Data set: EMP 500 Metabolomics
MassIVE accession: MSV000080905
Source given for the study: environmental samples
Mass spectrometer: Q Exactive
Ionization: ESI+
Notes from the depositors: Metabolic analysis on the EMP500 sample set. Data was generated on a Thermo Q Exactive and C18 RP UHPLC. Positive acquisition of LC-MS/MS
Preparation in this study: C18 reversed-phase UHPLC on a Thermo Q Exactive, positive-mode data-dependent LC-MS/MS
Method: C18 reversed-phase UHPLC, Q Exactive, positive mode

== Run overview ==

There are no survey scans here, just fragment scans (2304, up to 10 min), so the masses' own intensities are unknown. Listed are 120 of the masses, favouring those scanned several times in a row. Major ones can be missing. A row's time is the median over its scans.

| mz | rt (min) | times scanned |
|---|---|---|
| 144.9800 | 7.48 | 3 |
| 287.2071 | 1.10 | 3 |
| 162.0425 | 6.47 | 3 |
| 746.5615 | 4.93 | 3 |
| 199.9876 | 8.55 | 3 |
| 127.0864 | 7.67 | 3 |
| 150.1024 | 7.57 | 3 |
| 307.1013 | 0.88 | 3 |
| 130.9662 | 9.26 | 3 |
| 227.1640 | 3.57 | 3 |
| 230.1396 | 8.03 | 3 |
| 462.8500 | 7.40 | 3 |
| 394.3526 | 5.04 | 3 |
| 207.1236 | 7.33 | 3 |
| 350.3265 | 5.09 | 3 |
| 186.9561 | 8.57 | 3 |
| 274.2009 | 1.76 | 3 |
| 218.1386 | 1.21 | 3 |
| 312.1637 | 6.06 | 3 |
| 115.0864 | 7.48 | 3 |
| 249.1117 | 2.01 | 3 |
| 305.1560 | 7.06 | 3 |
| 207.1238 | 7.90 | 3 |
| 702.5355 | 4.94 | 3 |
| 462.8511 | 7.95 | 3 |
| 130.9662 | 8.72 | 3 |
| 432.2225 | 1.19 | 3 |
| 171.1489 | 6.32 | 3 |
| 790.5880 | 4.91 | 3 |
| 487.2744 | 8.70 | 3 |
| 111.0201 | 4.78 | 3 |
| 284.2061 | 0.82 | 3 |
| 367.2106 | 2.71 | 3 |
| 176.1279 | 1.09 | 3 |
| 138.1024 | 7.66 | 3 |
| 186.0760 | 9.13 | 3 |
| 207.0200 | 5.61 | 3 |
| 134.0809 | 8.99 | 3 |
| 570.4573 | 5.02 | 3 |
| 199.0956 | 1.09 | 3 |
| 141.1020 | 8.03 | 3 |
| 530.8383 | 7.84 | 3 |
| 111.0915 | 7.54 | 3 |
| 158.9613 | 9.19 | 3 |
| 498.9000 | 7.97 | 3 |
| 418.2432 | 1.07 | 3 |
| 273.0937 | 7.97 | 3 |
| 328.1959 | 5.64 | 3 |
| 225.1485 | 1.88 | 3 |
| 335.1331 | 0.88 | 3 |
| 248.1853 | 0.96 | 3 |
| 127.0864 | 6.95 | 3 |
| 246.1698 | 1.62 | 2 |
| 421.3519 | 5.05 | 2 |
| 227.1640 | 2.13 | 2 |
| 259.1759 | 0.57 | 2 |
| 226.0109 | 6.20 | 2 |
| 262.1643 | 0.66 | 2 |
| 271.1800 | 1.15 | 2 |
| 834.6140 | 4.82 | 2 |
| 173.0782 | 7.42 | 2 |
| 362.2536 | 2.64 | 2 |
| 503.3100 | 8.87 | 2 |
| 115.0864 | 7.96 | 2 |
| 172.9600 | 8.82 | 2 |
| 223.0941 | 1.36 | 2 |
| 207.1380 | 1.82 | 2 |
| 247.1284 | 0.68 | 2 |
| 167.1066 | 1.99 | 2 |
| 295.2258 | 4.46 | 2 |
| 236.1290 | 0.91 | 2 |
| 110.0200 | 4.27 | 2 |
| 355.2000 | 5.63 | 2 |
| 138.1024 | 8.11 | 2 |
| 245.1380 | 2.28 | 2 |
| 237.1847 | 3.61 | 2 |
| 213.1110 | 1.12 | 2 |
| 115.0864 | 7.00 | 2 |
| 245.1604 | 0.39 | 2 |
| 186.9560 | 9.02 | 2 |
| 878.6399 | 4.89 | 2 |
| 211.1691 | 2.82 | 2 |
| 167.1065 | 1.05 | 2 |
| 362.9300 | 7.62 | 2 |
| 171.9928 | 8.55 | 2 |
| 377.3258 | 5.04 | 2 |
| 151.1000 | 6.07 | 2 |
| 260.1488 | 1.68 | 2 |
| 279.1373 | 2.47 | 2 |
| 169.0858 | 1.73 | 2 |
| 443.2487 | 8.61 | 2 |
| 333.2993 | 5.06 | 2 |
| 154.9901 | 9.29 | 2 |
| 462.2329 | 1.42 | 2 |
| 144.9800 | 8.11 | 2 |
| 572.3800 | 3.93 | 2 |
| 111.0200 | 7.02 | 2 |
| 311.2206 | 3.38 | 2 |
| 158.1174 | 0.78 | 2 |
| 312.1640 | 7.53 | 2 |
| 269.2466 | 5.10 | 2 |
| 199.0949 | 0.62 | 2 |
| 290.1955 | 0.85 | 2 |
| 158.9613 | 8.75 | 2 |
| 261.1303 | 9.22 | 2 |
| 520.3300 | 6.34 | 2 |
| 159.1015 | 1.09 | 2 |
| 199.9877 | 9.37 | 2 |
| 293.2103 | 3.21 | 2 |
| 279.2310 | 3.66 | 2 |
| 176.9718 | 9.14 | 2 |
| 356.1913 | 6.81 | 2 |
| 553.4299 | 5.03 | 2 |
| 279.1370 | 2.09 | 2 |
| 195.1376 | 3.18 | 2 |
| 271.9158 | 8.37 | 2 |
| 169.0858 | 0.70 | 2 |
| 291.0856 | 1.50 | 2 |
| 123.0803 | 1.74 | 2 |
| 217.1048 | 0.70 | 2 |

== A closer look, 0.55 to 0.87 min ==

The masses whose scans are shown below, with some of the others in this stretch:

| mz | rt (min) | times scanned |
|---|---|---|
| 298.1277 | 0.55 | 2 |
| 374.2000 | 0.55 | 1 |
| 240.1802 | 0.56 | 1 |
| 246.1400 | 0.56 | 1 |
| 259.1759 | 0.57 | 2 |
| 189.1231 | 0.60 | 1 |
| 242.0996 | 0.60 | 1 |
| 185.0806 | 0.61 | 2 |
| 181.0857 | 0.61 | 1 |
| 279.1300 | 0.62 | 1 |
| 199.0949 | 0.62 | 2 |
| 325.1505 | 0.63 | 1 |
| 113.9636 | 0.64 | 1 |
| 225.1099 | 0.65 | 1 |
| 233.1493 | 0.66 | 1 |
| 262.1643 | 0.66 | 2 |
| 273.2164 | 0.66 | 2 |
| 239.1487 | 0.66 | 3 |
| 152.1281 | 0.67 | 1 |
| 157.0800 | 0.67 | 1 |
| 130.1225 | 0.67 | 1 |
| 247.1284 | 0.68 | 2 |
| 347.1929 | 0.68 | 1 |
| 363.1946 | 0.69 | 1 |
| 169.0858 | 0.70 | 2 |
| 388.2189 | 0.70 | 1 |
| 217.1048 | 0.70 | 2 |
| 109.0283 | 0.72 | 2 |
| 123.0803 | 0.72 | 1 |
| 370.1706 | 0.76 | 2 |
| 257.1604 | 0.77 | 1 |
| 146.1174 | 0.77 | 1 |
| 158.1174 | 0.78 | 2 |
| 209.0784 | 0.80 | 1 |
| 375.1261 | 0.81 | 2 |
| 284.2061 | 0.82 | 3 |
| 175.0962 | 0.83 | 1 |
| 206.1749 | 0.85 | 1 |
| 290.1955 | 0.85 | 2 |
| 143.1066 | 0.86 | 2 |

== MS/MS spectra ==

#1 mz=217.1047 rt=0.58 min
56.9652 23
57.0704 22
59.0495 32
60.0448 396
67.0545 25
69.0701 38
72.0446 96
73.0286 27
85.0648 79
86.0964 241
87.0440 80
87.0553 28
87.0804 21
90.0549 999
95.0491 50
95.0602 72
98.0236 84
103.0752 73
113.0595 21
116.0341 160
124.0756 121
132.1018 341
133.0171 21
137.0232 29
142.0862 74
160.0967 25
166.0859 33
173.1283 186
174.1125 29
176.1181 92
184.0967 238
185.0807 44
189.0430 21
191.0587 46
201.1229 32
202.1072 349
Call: Ion formula probably C9H14N4NaO+. A better scan would help confirm this.

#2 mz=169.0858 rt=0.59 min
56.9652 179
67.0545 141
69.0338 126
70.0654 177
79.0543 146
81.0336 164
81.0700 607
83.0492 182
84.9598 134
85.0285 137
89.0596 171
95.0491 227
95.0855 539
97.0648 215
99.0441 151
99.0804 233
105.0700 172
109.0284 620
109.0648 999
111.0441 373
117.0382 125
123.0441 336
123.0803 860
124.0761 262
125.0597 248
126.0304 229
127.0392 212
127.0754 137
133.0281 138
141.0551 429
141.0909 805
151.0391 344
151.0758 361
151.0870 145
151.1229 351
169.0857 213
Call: C9H13O3+ fits the precursor's mass; [M+H]+ of C9H12O3. Structure not assigned.
Peak assignments:
169.0857 C9H13O3+ precursor
151.0758 C9H11O2+ loss of H2O
141.0909 C8H13O2+ loss of CO
141.0551 C7H9O3+ loss of C2H4
127.0754 C7H11O2+ loss of C2H2O
127.0392 C6H7O3+ loss of C3H6
126.0304 C6H6O3+•
125.0597 C7H9O2+ loss of C2H4O
123.0803 C8H11O+ loss of CH2O2
123.0441 C7H7O2+ loss of C2H6O
111.0441 C6H7O2+ loss of C3H6O
109.0648 C7H9O+ loss of C2H4O2
109.0284 C6H5O2+ loss of C3H8O
105.0700 C8H9+ loss of CH2O2 + H2O
99.0804 C6H11O+ loss of C3H2O2
99.0441 C5H7O2+ loss of C4H6O
97.0648 C6H9O+ loss of C3H4O2
95.0855 C7H11+ loss of C2H2O3
95.0491 C6H7O+ loss of C3H6O2
89.0596 C4H9O2+ loss of C5H4O
85.0285 C4H5O2+ loss of C5H8O
83.0492 C5H7O+ loss of C4H6O2
81.0700 C6H9+ loss of C3H4O3
81.0336 C5H5O+ loss of C4H8O2
79.0543 C6H7+ loss of C3H6O3
69.0338 C4H5O+
67.0545 C5H7+

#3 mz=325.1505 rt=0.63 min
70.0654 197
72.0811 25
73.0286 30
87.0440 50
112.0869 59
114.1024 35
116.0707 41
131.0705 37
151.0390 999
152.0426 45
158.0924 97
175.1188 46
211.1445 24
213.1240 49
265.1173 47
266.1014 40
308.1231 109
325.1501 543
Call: Likely herdmanine G, COc1cc(C(=O)NC(CCCNC(=N)N)C(=O)O)ccc1O or a close isomer (C14H20N4O5, [M+H]+). Estimated probability 0.77.
Candidates for C14H20N4O5 [M+H]+, with the chance of each:
19% herdmanine G, COc1cc(C(=O)NC(CCCNC(=N)N)C(=O)O)ccc1O
6% COc1cc(C(=O)NC(=N)NCCCC(N)C(=O)O)ccc1O
75% none of these
Peak assignments:
325.1501 C14H21N4O5+ precursor
308.1231 C14H18N3O5+ loss of NH3
265.1173 C13H17N2O4+ loss of CH4N2O
213.1240 C10H17N2O3+
175.1188 C6H15N4O2+
158.0924 C6H12N3O2+
151.0390 C8H7O3+
116.0707 C5H10NO2+
112.0869 C5H10N3+
87.0440 C4H7O2+
70.0654 C4H8N+

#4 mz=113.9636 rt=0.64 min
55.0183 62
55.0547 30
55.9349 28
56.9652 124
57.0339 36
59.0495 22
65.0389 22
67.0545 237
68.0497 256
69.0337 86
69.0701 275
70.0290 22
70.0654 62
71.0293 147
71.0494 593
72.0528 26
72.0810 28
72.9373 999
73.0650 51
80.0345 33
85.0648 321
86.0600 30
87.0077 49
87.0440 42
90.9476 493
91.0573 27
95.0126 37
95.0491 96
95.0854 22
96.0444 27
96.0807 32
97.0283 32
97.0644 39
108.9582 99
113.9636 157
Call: Reads as iron adduct ion (FeC2H4NO+). A better scan would help confirm this. Estimated probability 0.84.

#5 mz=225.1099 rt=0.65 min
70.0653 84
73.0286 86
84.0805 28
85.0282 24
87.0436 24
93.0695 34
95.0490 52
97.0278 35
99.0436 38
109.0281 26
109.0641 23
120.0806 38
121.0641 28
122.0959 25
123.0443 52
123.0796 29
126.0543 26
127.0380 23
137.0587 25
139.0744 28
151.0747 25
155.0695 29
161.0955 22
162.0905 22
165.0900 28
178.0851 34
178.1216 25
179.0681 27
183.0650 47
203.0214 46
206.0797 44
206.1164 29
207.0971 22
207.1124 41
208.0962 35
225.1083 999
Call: Mass differences fit C2H6O to 179.0681, C2H4O2 to 165.0900. Small ions: 122.0959 C8H12N+, 120.0806 C8H10N+, 93.0695 C7H9+, 87.0436 C4H7O2+, 85.0282 C4H5O2+, 84.0805 C5H10N+, 73.0286 C3H5O2+, 70.0653 C4H8N+. Often a marker: 120.0806 (phenylalanine immonium), 84.0805 (lysine or pipecolate immonium), 70.0653 (proline immonium); isomers are possible.

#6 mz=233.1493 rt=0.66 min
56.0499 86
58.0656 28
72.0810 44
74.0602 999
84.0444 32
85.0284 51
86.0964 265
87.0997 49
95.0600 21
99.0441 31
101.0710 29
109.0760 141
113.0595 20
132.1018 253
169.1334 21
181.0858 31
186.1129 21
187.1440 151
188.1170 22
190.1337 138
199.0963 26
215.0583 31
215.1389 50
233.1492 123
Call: Ion C10H21N2O4+, likely [M+H]+ of C10H20N2O4; structure open. Estimated probability 0.96.
Peak assignments:
233.1492 C10H21N2O4+ precursor
215.1389 C10H19N2O3+ loss of H2O
187.1440 C9H19N2O2+ loss of CH2O2
132.1018 C6H14NO2+
109.0760 C6H9N2+
86.0964 C5H12N+
85.0284 C4H5O2+
74.0602 C3H8NO+
72.0810 C4H10N+
56.0499 C3H6N+

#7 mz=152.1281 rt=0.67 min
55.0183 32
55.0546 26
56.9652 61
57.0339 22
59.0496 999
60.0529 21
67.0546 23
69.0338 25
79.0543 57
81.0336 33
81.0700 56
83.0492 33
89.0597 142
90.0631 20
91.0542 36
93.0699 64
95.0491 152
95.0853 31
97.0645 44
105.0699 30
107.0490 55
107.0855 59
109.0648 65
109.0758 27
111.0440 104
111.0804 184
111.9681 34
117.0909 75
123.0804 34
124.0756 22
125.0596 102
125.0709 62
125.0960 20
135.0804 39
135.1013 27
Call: Ion C6H18NO3+, likely [M+NH4]+ of C6H14O3; structure open. Estimated probability 0.98. Class: Organooxygen compounds.
Peak assignments:
117.0909 C6H13O2+ loss of H2O + NH3
89.0597 C4H9O2+
81.0700 C6H9+
59.0496 C3H7O+

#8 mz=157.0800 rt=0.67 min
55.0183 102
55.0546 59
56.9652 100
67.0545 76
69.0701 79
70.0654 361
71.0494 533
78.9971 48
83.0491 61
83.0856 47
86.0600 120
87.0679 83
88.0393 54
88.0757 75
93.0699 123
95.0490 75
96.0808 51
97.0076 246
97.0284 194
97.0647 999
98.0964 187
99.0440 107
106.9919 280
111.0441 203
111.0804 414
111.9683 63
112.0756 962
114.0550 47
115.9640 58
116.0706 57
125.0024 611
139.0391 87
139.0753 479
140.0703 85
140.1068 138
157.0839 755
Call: Small ions: 98.0964 C6H12N+, 96.0808 C6H10N+, 93.0699 C7H9+, 70.0654 C4H8N+, 69.0701 C5H9+, 67.0545 C5H7+, 55.0546 C4H7+. Often a marker: 70.0654 (proline immonium); isomers are possible.

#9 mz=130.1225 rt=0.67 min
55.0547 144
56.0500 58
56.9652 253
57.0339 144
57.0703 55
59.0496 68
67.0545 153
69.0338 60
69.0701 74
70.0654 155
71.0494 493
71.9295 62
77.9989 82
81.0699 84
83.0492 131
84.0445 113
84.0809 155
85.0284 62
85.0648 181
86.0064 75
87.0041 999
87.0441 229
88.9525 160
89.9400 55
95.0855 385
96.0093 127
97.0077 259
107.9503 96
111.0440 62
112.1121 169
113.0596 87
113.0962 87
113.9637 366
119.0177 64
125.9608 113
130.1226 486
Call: Ion C7H16NO+, likely [M+H]+ of C7H15NO; structure open. Some main peaks are unassigned, so the spectrum may be mixed.

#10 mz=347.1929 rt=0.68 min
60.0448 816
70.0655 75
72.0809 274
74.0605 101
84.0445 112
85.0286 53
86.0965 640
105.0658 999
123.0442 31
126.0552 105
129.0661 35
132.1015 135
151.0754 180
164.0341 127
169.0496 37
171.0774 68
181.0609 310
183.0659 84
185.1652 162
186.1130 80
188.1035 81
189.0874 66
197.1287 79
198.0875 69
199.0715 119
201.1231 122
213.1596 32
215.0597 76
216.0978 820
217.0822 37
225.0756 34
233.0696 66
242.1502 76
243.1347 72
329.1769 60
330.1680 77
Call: Tentatively Ser-Gln-Ile, CCC(C)C(NC(=O)C(CCC(N)=O)NC(=O)C(N)CO)C(=O)O or a related isomer (C14H26N4O6, [M+H]+). Estimated probability 0.52.
Candidates for C14H26N4O6 [M+H]+, with the chance of each:
13% Ser-Gln-Ile, CCC(C)C(NC(=O)C(CCC(N)=O)NC(=O)C(N)CO)C(=O)O
10% Ser-Gln-Leu, CC(C)CC(NC(=O)C(CCC(N)=O)NC(=O)C(N)CO)C(=O)O
77% none of these
Peak assignments:
243.1347 C11H19N2O4+
242.1502 C11H20N3O3+
216.0978 C8H14N3O4+
201.1231 C9H17N2O3+
199.0715 C8H11N2O4+
198.0875 C8H12N3O3+
197.1287 C10H17N2O2+
189.0874 C7H13N2O4+
188.1035 C7H14N3O3+
186.1130 C9H16NO3+
185.1652 C10H21N2O+
181.0609 C8H9N2O3+
164.0341 C8H6NO3+
151.0754 C9H11O2+
132.1015 C6H14NO2+
126.0552 C6H8NO2+
105.0658 C3H9N2O2+
86.0965 C5H12N+
85.0286 C4H5O2+
84.0445 C4H6NO+
74.0605 C3H8NO+
72.0809 C4H10N+
70.0655 C4H8N+
60.0448 C2H6NO+

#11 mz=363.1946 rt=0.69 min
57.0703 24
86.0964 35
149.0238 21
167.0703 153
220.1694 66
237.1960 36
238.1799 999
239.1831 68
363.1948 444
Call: Tentative formulas, best first: C16H31N2O5S+, score 0.45.

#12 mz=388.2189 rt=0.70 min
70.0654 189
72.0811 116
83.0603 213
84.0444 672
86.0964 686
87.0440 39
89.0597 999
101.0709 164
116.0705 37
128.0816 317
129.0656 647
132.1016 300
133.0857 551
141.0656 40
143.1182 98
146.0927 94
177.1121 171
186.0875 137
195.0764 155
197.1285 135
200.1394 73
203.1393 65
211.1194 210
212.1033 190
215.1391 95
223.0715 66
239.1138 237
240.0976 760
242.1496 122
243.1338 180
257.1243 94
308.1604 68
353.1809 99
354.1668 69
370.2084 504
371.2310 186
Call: Ion C16H30N5O6+, likely [M+H]+ of C16H29N5O6; structure open. Estimated probability 0.96.
Peak assignments:
370.2084 C16H28N5O5+ loss of H2O
353.1809 C16H25N4O5+ loss of H2O + NH3
308.1604 C15H22N3O4+
257.1243 C10H17N4O4+
243.1338 C11H19N2O4+
242.1496 C11H20N3O3+
240.0976 C10H14N3O4+
239.1138 C10H15N4O3+
215.1391 C10H19N2O3+
212.1033 C9H14N3O3+
211.1194 C9H15N4O2+
203.1393 C9H19N2O3+
200.1394 C9H18N3O2+
197.1285 C10H17N2O2+
195.0764 C9H11N2O3+
186.0875 C7H12N3O3+
177.1121 C8H17O4+
146.0927 C5H12N3O2+
143.1182 C7H15N2O+
133.0857 C6H13O3+
132.1016 C6H14NO2+
129.0656 C5H9N2O2+
128.0816 C5H10N3O+
101.0709 C4H9N2O+
89.0597 C4H9O2+
86.0964 C5H12N+
84.0444 C4H6NO+
83.0603 C4H7N2+
72.0811 C4H10N+
70.0654 C4H8N+

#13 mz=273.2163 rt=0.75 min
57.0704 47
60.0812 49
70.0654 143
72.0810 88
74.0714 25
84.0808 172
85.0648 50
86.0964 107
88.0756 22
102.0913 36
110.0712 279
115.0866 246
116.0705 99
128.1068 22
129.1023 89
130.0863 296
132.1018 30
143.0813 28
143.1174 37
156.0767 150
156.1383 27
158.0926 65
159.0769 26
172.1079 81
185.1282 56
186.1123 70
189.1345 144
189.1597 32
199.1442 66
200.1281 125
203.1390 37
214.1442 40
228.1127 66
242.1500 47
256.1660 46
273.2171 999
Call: Ion formula probably C14H29N2O3+. Estimated probability 0.86. Class: Carboxylic acids and derivatives. A better scan would help confirm this.
Peak assignments:
273.2171 C14H29N2O3+ precursor
214.1442 C11H20NO3+ loss of C3H9N
203.1390 C9H19N2O3+ loss of C5H10
200.1281 C10H18NO3+ loss of C4H11N
199.1442 C10H19N2O2+ loss of C4H10O
189.1597 C9H21N2O2+ loss of C5H8O
186.1123 C9H16NO3+ loss of C5H13N
185.1282 C9H17N2O2+ loss of C5H12O
159.0769 C6H11N2O3+
156.1383 C9H18NO+
143.1174 C7H15N2O+
143.0813 C6H11N2O2+
132.1018 C6H14NO2+
130.0863 C6H12NO2+
129.1023 C6H13N2O+
128.1068 C7H14NO+
116.0705 C5H10NO2+
115.0866 C5H11N2O+
102.0913 C5H12NO+
88.0756 C4H10NO+
86.0964 C5H12N+
85.0648 C5H9O+
84.0808 C5H10N+
72.0810 C4H10N+
70.0654 C4H8N+
60.0812 C3H10N+
57.0704 C4H9+

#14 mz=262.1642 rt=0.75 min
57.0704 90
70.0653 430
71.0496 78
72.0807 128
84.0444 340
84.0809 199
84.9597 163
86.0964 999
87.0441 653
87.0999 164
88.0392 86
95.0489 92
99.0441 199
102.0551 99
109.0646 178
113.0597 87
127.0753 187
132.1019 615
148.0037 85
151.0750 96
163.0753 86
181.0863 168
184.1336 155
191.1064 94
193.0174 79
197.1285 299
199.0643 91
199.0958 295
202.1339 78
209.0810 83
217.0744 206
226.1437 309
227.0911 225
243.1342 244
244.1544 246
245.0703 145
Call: Ion C12H24NO5+, likely [M+H]+ of C12H23NO5; structure open. Estimated probability 0.72.
Peak assignments:
244.1544 C12H22NO4+ loss of H2O
226.1437 C12H20NO3+ loss of 2 H2O
199.0958 C10H15O4+
191.1064 C12H15O2+
184.1336 C10H18NO2+ loss of C2H6O3
181.0863 C10H13O3+
163.0753 C10H11O2+
151.0750 C9H11O2+
132.1019 C6H14NO2+
127.0753 C7H11O2+
113.0597 C6H9O2+
109.0646 C7H9O+
102.0551 C4H8NO2+
99.0441 C5H7O2+
95.0489 C6H7O+
88.0392 C3H6NO2+
87.0441 C4H7O2+
86.0964 C5H12N+
84.0809 C5H10N+
84.0444 C4H6NO+
72.0807 C4H10N+
71.0496 C4H7O+
70.0653 C4H8N+
57.0704 C4H9+

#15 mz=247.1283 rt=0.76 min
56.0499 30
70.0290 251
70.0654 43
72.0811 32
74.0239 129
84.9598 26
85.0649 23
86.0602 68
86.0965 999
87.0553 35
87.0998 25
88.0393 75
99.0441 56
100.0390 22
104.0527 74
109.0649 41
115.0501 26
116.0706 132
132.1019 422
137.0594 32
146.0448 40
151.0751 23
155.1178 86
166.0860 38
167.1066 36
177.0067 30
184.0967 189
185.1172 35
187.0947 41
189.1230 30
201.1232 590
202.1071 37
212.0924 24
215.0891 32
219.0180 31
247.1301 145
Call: Ion C10H19N2O5+, likely [M+H]+ of C10H18N2O5; structure open. Estimated probability 0.95.
Candidates for C10H18N2O5 [M+H]+, with the chance of each:
43% beta-Aspartylleucine, CC(C)CC(NC(=O)CC(N)C(=O)O)C(=O)O
3% Asp-Ile, CCC(C)C(NC(=O)C(N)CC(=O)O)C(=O)O
54% none of these
Peak assignments:
247.1301 C10H19N2O5+ precursor
201.1232 C9H17N2O3+ loss of CH2O2
184.0967 C9H14NO3+ loss of CH5NO2
155.1178 C8H15N2O+ loss of C2H4O4
146.0448 C5H8NO4+
132.1019 C6H14NO2+
116.0706 C5H10NO2+
109.0649 C7H9O+
99.0441 C5H7O2+
88.0393 C3H6NO2+
86.0965 C5H12N+
86.0602 C4H8NO+
74.0239 C2H4NO2+
70.0654 C4H8N+
70.0290 C3H4NO+

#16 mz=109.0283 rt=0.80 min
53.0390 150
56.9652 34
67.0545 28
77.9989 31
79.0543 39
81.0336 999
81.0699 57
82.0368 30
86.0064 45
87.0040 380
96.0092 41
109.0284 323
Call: Ion formula C6H5O2+; adduct and structure open. Estimated probability 1.00.
Candidates, with the chance of each:
27% 1,4-benzoquinone, O=C1C=CC(=O)C=C1 as [M+H]+
10% 5-Hydroxymethyl-2-furancarboxaldehyde, O=Cc1ccc(CO)o1 as [M+H-H2O]+
6% 1,2-Benzoquinone, O=C1C=CC=CC1=O as [M+H]+
57% none of these
Peak assignments:
109.0284 C6H5O2+ precursor
81.0336 C5H5O+ loss of CO
53.0390 C4H5+ loss of C2O2

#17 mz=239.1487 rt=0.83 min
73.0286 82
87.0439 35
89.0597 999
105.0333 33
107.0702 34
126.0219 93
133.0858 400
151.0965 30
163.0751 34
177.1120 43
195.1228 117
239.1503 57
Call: Ion formula C10H23O6+; adduct and structure open. May be an in-source fragment. Estimated probability 1.00.
Peak assignments:
239.1503 C10H23O6+ precursor
195.1228 C8H19O5+ loss of C2H4O
177.1120 C8H17O4+ loss of C2H6O2
133.0858 C6H13O3+
89.0597 C4H9O2+
73.0286 C3H5O2+

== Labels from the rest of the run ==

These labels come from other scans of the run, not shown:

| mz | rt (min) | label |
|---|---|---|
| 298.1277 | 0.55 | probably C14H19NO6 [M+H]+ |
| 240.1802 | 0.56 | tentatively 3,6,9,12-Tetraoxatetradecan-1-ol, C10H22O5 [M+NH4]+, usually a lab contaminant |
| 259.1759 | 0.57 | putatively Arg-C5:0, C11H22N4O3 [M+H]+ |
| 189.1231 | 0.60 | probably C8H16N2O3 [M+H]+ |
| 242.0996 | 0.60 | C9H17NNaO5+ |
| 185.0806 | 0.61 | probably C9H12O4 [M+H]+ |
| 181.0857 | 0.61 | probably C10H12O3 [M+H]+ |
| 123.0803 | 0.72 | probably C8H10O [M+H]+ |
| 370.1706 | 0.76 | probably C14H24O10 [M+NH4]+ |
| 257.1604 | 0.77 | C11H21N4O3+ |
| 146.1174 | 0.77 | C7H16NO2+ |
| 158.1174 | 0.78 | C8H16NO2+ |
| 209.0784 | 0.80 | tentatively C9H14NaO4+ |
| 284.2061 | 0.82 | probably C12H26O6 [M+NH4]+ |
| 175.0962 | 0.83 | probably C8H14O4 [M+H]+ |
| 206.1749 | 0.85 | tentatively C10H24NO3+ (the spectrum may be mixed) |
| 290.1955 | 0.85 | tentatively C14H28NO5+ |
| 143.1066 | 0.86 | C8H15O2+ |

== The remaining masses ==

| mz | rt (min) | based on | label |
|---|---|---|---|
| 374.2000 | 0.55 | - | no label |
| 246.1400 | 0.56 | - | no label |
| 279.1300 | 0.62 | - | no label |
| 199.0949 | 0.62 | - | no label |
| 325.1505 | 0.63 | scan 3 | likely herdmanine G or an isomer, C14H20N4O5 [M+H]+ |
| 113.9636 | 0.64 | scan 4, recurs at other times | probably an iron adduct ion (perhaps background, or a peak's tail) |
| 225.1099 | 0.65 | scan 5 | no label |
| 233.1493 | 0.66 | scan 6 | probably C10H20N2O4 [M+H]+ |
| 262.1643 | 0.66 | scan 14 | probably C12H23NO5 [M+H]+ |
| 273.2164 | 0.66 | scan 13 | tentatively C14H29N2O3+ |
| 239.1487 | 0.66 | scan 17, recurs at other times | C10H23O6+ (perhaps background, or a peak's tail) |
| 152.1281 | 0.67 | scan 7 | probably C6H14O3 [M+NH4]+ |
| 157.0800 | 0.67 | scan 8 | no label |
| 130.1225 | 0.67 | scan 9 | probably C7H15NO [M+H]+ (the spectrum may be mixed) |
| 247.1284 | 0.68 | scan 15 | probably C10H18N2O5 [M+H]+ |
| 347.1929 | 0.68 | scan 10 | tentatively Ser-Gln-Ile or an isomer, C14H26N4O6 [M+H]+ |
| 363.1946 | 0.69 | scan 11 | no label |
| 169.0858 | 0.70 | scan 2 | probably C9H12O3 [M+H]+ |
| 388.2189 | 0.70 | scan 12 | probably C16H29N5O6 [M+H]+ |
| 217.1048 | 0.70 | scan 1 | tentatively C9H14N4NaO+ |
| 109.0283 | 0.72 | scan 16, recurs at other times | C6H5O2+ (perhaps background, or a peak's tail) |
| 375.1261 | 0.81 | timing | probably [M+Na]+ of the molecule that gives 370.1706 (C14H24O10) |

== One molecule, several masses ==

- At 0.76 min, 2 masses probably come from one molecule, C14H24O10: 370.1706 [M+NH4]+ and 375.1261 [M+Na]+.